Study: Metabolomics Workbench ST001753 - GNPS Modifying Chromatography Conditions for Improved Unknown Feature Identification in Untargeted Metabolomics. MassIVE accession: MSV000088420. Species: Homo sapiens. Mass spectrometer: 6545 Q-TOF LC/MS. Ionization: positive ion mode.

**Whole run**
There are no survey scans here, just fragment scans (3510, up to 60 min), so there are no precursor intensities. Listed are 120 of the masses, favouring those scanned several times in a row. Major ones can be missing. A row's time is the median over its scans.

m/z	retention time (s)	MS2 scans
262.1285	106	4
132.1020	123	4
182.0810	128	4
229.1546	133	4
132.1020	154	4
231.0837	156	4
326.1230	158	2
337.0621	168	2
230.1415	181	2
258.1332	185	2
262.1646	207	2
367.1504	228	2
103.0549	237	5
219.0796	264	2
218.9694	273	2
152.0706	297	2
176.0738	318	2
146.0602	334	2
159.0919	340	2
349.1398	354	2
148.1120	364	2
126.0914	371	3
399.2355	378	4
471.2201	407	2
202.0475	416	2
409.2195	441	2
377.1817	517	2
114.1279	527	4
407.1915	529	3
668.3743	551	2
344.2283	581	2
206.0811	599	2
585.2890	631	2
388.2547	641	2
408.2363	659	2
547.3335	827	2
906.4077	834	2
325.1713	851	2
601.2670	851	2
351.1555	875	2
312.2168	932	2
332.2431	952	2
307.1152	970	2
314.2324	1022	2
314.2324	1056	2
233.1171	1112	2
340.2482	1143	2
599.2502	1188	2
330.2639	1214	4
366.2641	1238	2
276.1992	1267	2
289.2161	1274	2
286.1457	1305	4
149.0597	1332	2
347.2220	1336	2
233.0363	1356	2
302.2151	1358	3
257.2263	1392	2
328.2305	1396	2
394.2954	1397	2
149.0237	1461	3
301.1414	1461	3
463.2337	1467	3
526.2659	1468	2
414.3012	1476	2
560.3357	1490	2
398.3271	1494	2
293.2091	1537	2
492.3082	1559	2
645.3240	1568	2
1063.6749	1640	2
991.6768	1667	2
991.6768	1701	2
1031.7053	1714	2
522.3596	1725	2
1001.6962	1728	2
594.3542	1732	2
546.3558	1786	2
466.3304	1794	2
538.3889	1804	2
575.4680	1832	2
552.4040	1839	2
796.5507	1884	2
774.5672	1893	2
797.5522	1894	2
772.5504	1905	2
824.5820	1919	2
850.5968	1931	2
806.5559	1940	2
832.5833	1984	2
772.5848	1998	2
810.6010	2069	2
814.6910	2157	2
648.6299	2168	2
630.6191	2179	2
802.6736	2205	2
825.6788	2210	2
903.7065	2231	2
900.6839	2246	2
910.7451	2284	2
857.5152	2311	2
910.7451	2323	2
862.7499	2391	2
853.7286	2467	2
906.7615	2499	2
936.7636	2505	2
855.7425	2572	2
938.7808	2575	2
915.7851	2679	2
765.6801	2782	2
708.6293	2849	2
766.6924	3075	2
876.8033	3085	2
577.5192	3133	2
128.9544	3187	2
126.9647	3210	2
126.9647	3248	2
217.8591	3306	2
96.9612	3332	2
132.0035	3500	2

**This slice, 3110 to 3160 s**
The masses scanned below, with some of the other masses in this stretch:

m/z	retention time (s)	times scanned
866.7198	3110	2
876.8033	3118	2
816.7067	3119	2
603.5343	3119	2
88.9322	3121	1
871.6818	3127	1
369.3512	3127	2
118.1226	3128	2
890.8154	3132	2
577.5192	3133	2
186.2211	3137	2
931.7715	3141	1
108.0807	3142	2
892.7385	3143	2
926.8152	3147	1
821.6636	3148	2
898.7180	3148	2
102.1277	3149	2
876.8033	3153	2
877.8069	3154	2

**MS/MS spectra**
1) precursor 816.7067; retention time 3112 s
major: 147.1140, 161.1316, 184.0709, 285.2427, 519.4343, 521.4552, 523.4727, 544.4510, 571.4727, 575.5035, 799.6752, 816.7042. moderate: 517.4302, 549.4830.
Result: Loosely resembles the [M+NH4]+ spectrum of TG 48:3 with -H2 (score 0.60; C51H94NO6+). Losses from the precursor: NH3 to 799.6752. Fragments with one fitting formula: 161.1316 C12H17+.

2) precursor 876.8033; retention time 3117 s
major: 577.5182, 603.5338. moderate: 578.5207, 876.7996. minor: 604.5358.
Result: triacylglycerol; TG 52:2; C55H102O6; [M+NH4]+.
Peak assignments: 876.7996 = C55H106NO6+ precursor; 603.5338 = C39H71O4+; 577.5182 = C37H69O4+

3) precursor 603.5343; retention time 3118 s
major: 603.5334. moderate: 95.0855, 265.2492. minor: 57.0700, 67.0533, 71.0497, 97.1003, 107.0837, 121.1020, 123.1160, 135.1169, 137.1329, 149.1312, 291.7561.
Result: Best ion formula, uncertain: C39H71O4+. Estimated probability 0.80.
Peak assignments: 603.5334 = C39H71O4+ precursor; 149.1312 = C11H17+; 137.1329 = C10H17+; 135.1169 = C10H15+; 123.1160 = C9H15+; 97.1003 = C7H13+; 95.0855 = C7H11+; 71.0497 = C4H7O+; 67.0533 = C5H7+; 57.0700 = C4H9+

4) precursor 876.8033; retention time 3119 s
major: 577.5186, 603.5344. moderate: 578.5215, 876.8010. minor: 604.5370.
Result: Lipid: TG 52:2 (C55H102O6, [M+NH4]+). Sum composition; the individual chains are not resolved.
Peak assignments: 876.8010 = C55H106NO6+ precursor; 603.5344 = C39H71O4+; 577.5186 = C37H69O4+

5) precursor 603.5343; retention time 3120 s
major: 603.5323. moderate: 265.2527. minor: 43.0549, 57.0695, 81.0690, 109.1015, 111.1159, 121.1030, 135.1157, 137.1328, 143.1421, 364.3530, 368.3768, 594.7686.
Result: Best ion formula, uncertain: C39H71O4+. Estimated probability 0.77.
Peak assignments: 603.5323 = C39H71O4+ precursor; 265.2527 = C18H33O+; 143.1421 = C9H19O+; 137.1328 = C10H17+; 135.1157 = C10H15+; 111.1159 = C8H15+; 109.1015 = C8H13+; 81.0690 = C6H9+; 57.0695 = C4H9+; 43.0549 = C3H7+

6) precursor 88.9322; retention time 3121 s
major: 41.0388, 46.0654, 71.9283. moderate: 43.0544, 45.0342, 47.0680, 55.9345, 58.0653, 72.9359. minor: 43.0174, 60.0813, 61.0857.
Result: Reads as iron adduct ion (FeHO2+). Estimated probability 0.97.

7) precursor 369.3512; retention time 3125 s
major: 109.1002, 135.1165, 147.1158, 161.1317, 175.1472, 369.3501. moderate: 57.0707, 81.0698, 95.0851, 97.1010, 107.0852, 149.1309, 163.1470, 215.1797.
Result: Composition C27H45+; not identified further. Estimated probability 1.00.
Peak assignments: 369.3501 = C27H45+ precursor; 215.1797 = C16H23+; 175.1472 = C13H19+; 163.1470 = C12H19+; 161.1317 = C12H17+; 147.1158 = C11H15+; 135.1165 = C10H15+; 109.1002 = C8H13+; 107.0852 = C8H11+; 97.1010 = C7H13+; 95.0851 = C7H11+; 81.0698 = C6H9+; 57.0707 = C4H9+

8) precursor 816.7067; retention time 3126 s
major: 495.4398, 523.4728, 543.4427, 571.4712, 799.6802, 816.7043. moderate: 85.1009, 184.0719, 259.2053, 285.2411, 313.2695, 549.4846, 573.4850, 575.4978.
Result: Lipid: TG 48:4 (C51H90O6, [M+NH4]+). Sum composition; the individual chains are not resolved.
Peak assignments: 816.7043 = C51H94NO6+ precursor; 799.6802 = C51H91O6+ (NH3 lost); 573.4850 = C37H65O4+; 571.4712 = C37H63O4+; 549.4846 = C35H65O4+; 543.4427 = C35H59O4+; 523.4728 = C33H63O4+; 495.4398 = C31H59O4+; 285.2411 = C17H33O3+; 259.2053 = C18H27O+; 85.1009 = C6H13+

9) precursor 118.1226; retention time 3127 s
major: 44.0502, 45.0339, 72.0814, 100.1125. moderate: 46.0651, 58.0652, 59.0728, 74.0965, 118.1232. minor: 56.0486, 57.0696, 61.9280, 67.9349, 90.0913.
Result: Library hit: N,N-Diethylethanolamine; C6H15NO; [M+H]+; C(C)N(CC)CCO. (Organic nitrogen compounds > Organonitrogen compounds).
Peak assignments: 118.1232 = C6H16NO+ precursor; 100.1125 = C6H14N+ (H2O lost); 74.0965 = C4H12N+ (C2H4O lost); 72.0814 = C4H10N+ (C2H6O lost); 58.0652 = C3H8N+ (C3H8O lost); 56.0486 = C3H6N+; 46.0651 = C2H8N+ (C4H8O lost); 45.0339 = C2H5O+ (C4H11N lost); 44.0502 = C2H6N+ (C4H10O lost)

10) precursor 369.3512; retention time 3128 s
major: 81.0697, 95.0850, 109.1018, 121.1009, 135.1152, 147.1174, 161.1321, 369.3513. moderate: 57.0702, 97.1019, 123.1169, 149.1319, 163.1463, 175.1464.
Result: Tentatively 5-beta-cholestan-3-beta,6-beta-diol, CC(C)CCCC(C)C1CCC2C3CC(O)C4CC(O)CCC4(C)C3CCC12C or a related isomer (C27H48O2, [M+H-2H2O]+). Estimated probability 0.67. Likely class: Steroids and steroid derivatives.
Peak assignments: 369.3513 = C27H45+ precursor; 161.1321 = C12H17+; 149.1319 = C11H17+; 147.1174 = C11H15+; 123.1169 = C9H15+; 121.1009 = C9H13+; 109.1018 = C8H13+; 97.1019 = C7H13+; 95.0850 = C7H11+; 81.0697 = C6H9+; 57.0702 = C4H9+

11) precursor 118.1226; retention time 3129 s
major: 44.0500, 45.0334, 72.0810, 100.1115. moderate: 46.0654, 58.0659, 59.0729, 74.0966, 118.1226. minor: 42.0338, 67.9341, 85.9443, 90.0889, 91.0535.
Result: Neutral formula C6H15NO ([M+H]+); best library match N,N-Diethylethanolamine, SMILES CCN(CC)CCO. Compound class: Organonitrogen compounds.
Peak assignments: 118.1226 = C6H16NO+ precursor; 100.1115 = C6H14N+ (H2O lost); 74.0966 = C4H12N+ (C2H4O lost); 72.0810 = C4H10N+ (C2H6O lost); 58.0659 = C3H8N+ (C3H8O lost); 46.0654 = C2H8N+ (C4H8O lost); 45.0334 = C2H5O+ (C4H11N lost); 44.0500 = C2H6N+ (C4H10O lost)

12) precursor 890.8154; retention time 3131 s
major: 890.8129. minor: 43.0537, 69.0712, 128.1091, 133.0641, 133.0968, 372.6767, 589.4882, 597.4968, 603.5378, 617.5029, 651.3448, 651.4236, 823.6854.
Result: Best ion formula, uncertain: C56H108NO6+.

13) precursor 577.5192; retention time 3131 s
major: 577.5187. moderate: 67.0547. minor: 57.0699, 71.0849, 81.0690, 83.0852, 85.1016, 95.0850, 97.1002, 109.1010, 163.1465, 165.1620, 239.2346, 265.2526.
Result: Composition C37H69O4+; not identified further. Estimated probability 0.98. Likely class: Glycerolipids. A better scan would help confirm this.
Peak assignments: 577.5187 = C37H69O4+ precursor; 265.2526 = C18H33O+; 109.1010 = C8H13+; 97.1002 = C7H13+; 95.0850 = C7H11+; 85.1016 = C6H13+; 83.0852 = C6H11+; 81.0690 = C6H9+; 71.0849 = C5H11+; 67.0547 = C5H7+; 57.0699 = C4H9+

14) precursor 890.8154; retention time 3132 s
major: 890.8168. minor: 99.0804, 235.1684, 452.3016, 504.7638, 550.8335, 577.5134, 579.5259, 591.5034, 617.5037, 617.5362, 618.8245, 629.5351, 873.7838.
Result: Best ion formula, uncertain: C56H108NO6+.

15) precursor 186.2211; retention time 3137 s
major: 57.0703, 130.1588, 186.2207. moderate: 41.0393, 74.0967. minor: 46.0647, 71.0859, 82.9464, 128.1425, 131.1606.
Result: Composition C12H28N+; not identified further. Estimated probability 1.00.
Peak assignments: 186.2207 = C12H28N+ precursor; 130.1588 = C8H20N+ (C4H8 lost); 128.1425 = C8H18N+ (C4H10 lost); 74.0967 = C4H12N+; 57.0703 = C4H9+; 46.0647 = C2H8N+; 41.0393 = C3H5+

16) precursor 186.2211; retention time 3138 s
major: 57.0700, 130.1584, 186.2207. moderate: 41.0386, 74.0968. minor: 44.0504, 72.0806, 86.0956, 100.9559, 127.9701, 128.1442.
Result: Tributylamine, C12H27N, [M+H]+, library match (level 2). SMILES CCCCN(CCCC)CCCC.
Peak assignments: 186.2207 = C12H28N+ precursor; 130.1584 = C8H20N+ (piece *N(CCCC)CCCC); 86.0956 = C5H12N+; 74.0968 = C4H12N+; 72.0806 = C4H10N+; 57.0700 = C4H9+ (piece *CCCC)

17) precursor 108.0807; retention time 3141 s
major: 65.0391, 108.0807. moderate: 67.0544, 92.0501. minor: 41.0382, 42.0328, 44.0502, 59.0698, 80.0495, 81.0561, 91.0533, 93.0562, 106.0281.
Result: Neutral formula C7H9N ([M+H]+); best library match 2,6-Dimethylpyridine, SMILES Cc1cccc(C)n1.
Peak assignments: 108.0807 = C7H10N+ precursor; 92.0501 = C6H6N+ (CH4 lost); 80.0495 = C5H6N+ (C2H4 lost); 67.0544 = C5H7+ (C2H3N lost); 65.0391 = C5H5+ (C2H5N lost); 42.0328 = C2H4N+ (C5H6 lost); 41.0382 = C3H5+ (C4H5N lost)

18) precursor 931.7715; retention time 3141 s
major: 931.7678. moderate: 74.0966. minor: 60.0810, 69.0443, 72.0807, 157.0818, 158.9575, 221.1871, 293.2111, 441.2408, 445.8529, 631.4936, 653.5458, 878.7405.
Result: Fragments with one fitting formula: 74.0966 C4H12N+, 72.0807 C4H10N+, 69.0443 C3H5N2+.

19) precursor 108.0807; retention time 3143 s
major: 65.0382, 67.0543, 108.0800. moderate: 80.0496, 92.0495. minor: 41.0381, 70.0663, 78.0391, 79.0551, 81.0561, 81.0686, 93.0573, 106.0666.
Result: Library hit: 2,6-Dimethylpyridine; C7H9N; [M+H]+; Cc1cccc(C)n1. Alternative with the same formula: 3,5-Dimethylpyridine (Cc1cncc(C)c1). Class: Organoheterocyclic compounds / Pyridines and derivatives.
Peak assignments: 108.0800 = C7H10N+ precursor; 92.0495 = C6H6N+ (CH4 lost); 80.0496 = C5H6N+ (C2H4 lost); 79.0551 = C6H7+ (CH3N lost); 67.0543 = C5H7+ (C2H3N lost); 65.0382 = C5H5+ (C2H5N lost)

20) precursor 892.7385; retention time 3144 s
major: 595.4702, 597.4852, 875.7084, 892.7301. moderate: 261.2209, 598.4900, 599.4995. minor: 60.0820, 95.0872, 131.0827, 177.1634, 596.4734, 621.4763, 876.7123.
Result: triacylglycerol; TG 54:8; C57H94O6; [M+NH4]+. Sum composition; the individual chains are not resolved.
Peak assignments: 892.7301 = C57H98NO6+ precursor; 875.7084 = C57H95O6+ (NH3 lost); 599.4995 = C39H67O4+; 597.4852 = C39H65O4+; 595.4702 = C39H63O4+; 261.2209 = C18H29O+; 177.1634 = C13H21+

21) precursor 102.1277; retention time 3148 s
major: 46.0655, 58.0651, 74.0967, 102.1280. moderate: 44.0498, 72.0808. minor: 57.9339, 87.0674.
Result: [M+H]+ of C6H15N, probably Triethylamine, CCN(CC)CC. Estimated probability 0.80. Likely class: Organonitrogen compounds.
Peak assignments: 102.1280 = C6H16N+ precursor; 74.0967 = C4H12N+ (C2H4 lost); 72.0808 = C4H10N+ (C2H6 lost); 58.0651 = C3H8N+ (C3H8 lost); 46.0655 = C2H8N+ (C4H8 lost); 44.0498 = C2H6N+ (C4H10 lost)
Possible structures for C6H15N [M+H]+ (probability): Triethylamine, CCN(CC)CC, p=0.80; none of these, p=0.20

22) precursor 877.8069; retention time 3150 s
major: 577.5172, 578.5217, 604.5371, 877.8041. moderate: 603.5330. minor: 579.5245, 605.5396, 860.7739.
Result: Composition C55H106NO6+; not identified further. The selected precursor is its M+1 isotope peak.

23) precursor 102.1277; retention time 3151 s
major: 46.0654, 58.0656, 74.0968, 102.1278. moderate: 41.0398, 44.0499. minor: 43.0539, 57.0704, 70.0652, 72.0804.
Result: [M+H]+ of C6H15N, probably Triethylamine, CCN(CC)CC. Estimated probability 0.80.
Peak assignments: 102.1278 = C6H16N+ precursor; 74.0968 = C4H12N+ (C2H4 lost); 72.0804 = C4H10N+ (C2H6 lost); 58.0656 = C3H8N+ (C3H8 lost); 57.0704 = C4H9+ (C2H7N lost); 46.0654 = C2H8N+ (C4H8 lost); 44.0499 = C2H6N+ (C4H10 lost)
Possible structures for C6H15N [M+H]+ (probability): Triethylamine, CCN(CC)CC, p=0.80; none of these, p=0.20

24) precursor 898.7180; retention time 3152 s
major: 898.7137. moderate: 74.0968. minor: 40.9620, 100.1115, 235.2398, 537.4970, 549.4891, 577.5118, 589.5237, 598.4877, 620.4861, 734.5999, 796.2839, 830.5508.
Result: Fragments with one fitting formula: 100.1115 C6H14N+, 74.0968 C4H12N+.

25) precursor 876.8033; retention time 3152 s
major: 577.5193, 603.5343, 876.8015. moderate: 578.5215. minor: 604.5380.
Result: Lipid: TG 52:2 (C55H102O6, [M+NH4]+). Sum composition; the individual chains are not resolved.
Peak assignments: 876.8015 = C55H106NO6+ precursor; 603.5343 = C39H71O4+; 577.5193 = C37H69O4+

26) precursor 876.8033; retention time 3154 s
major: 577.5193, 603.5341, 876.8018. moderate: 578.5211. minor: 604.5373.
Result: Lipid: TG 52:2 (C55H102O6, [M+NH4]+). Sum composition; the individual chains are not resolved.
Peak assignments: 876.8018 = C55H106NO6+ precursor; 603.5341 = C39H71O4+; 577.5193 = C37H69O4+

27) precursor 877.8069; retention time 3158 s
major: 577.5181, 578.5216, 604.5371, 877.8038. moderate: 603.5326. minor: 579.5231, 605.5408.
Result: Best ion formula, uncertain: C55H106NO6+. The selected precursor is its M+1 isotope peak.

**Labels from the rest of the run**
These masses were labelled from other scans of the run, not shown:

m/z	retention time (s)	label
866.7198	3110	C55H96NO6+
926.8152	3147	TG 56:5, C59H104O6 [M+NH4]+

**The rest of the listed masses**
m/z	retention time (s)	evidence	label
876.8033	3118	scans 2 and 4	TG 52:2, C55H102O6 [M+NH4]+
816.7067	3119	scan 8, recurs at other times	TG 48:4, C51H90O6 [M+NH4]+ (perhaps background, or a peak's tail)
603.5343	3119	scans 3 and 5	tentatively C39H71O4+
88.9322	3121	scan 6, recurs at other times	probably an iron adduct ion (perhaps background, or a peak's tail)
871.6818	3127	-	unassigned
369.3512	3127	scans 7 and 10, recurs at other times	tentatively 5-beta-cholestan-3-beta,6-beta-diol or an isomer, C27H48O2 [M+H-2H2O]+ (perhaps background, or a peak's tail)
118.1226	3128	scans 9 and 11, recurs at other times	putatively N,N-Diethylethanolamine, C6H15NO [M+H]+, usually a lab contaminant (perhaps background, or a peak's tail)
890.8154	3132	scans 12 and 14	tentatively C56H108NO6+
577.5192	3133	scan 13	probably C37H69O4+
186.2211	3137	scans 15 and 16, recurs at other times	putatively Tributylamine, C12H27N [M+H]+, usually a lab contaminant (perhaps background, or a peak's tail)
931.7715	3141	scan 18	unassigned
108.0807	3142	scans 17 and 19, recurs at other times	putatively 2,6-Dimethylpyridine, C7H9N [M+H]+, usually a lab contaminant (perhaps background, or a peak's tail)
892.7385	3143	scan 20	TG 54:8, C57H94O6 [M+NH4]+
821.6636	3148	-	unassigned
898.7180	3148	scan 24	unassigned
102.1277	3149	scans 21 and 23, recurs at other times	likely Triethylamine, C6H15N [M+H]+, usually a lab contaminant (perhaps background, or a peak's tail)
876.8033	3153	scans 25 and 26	TG 52:2, C55H102O6 [M+NH4]+
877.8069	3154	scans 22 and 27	perhaps an isotope peak of C55H106NO6+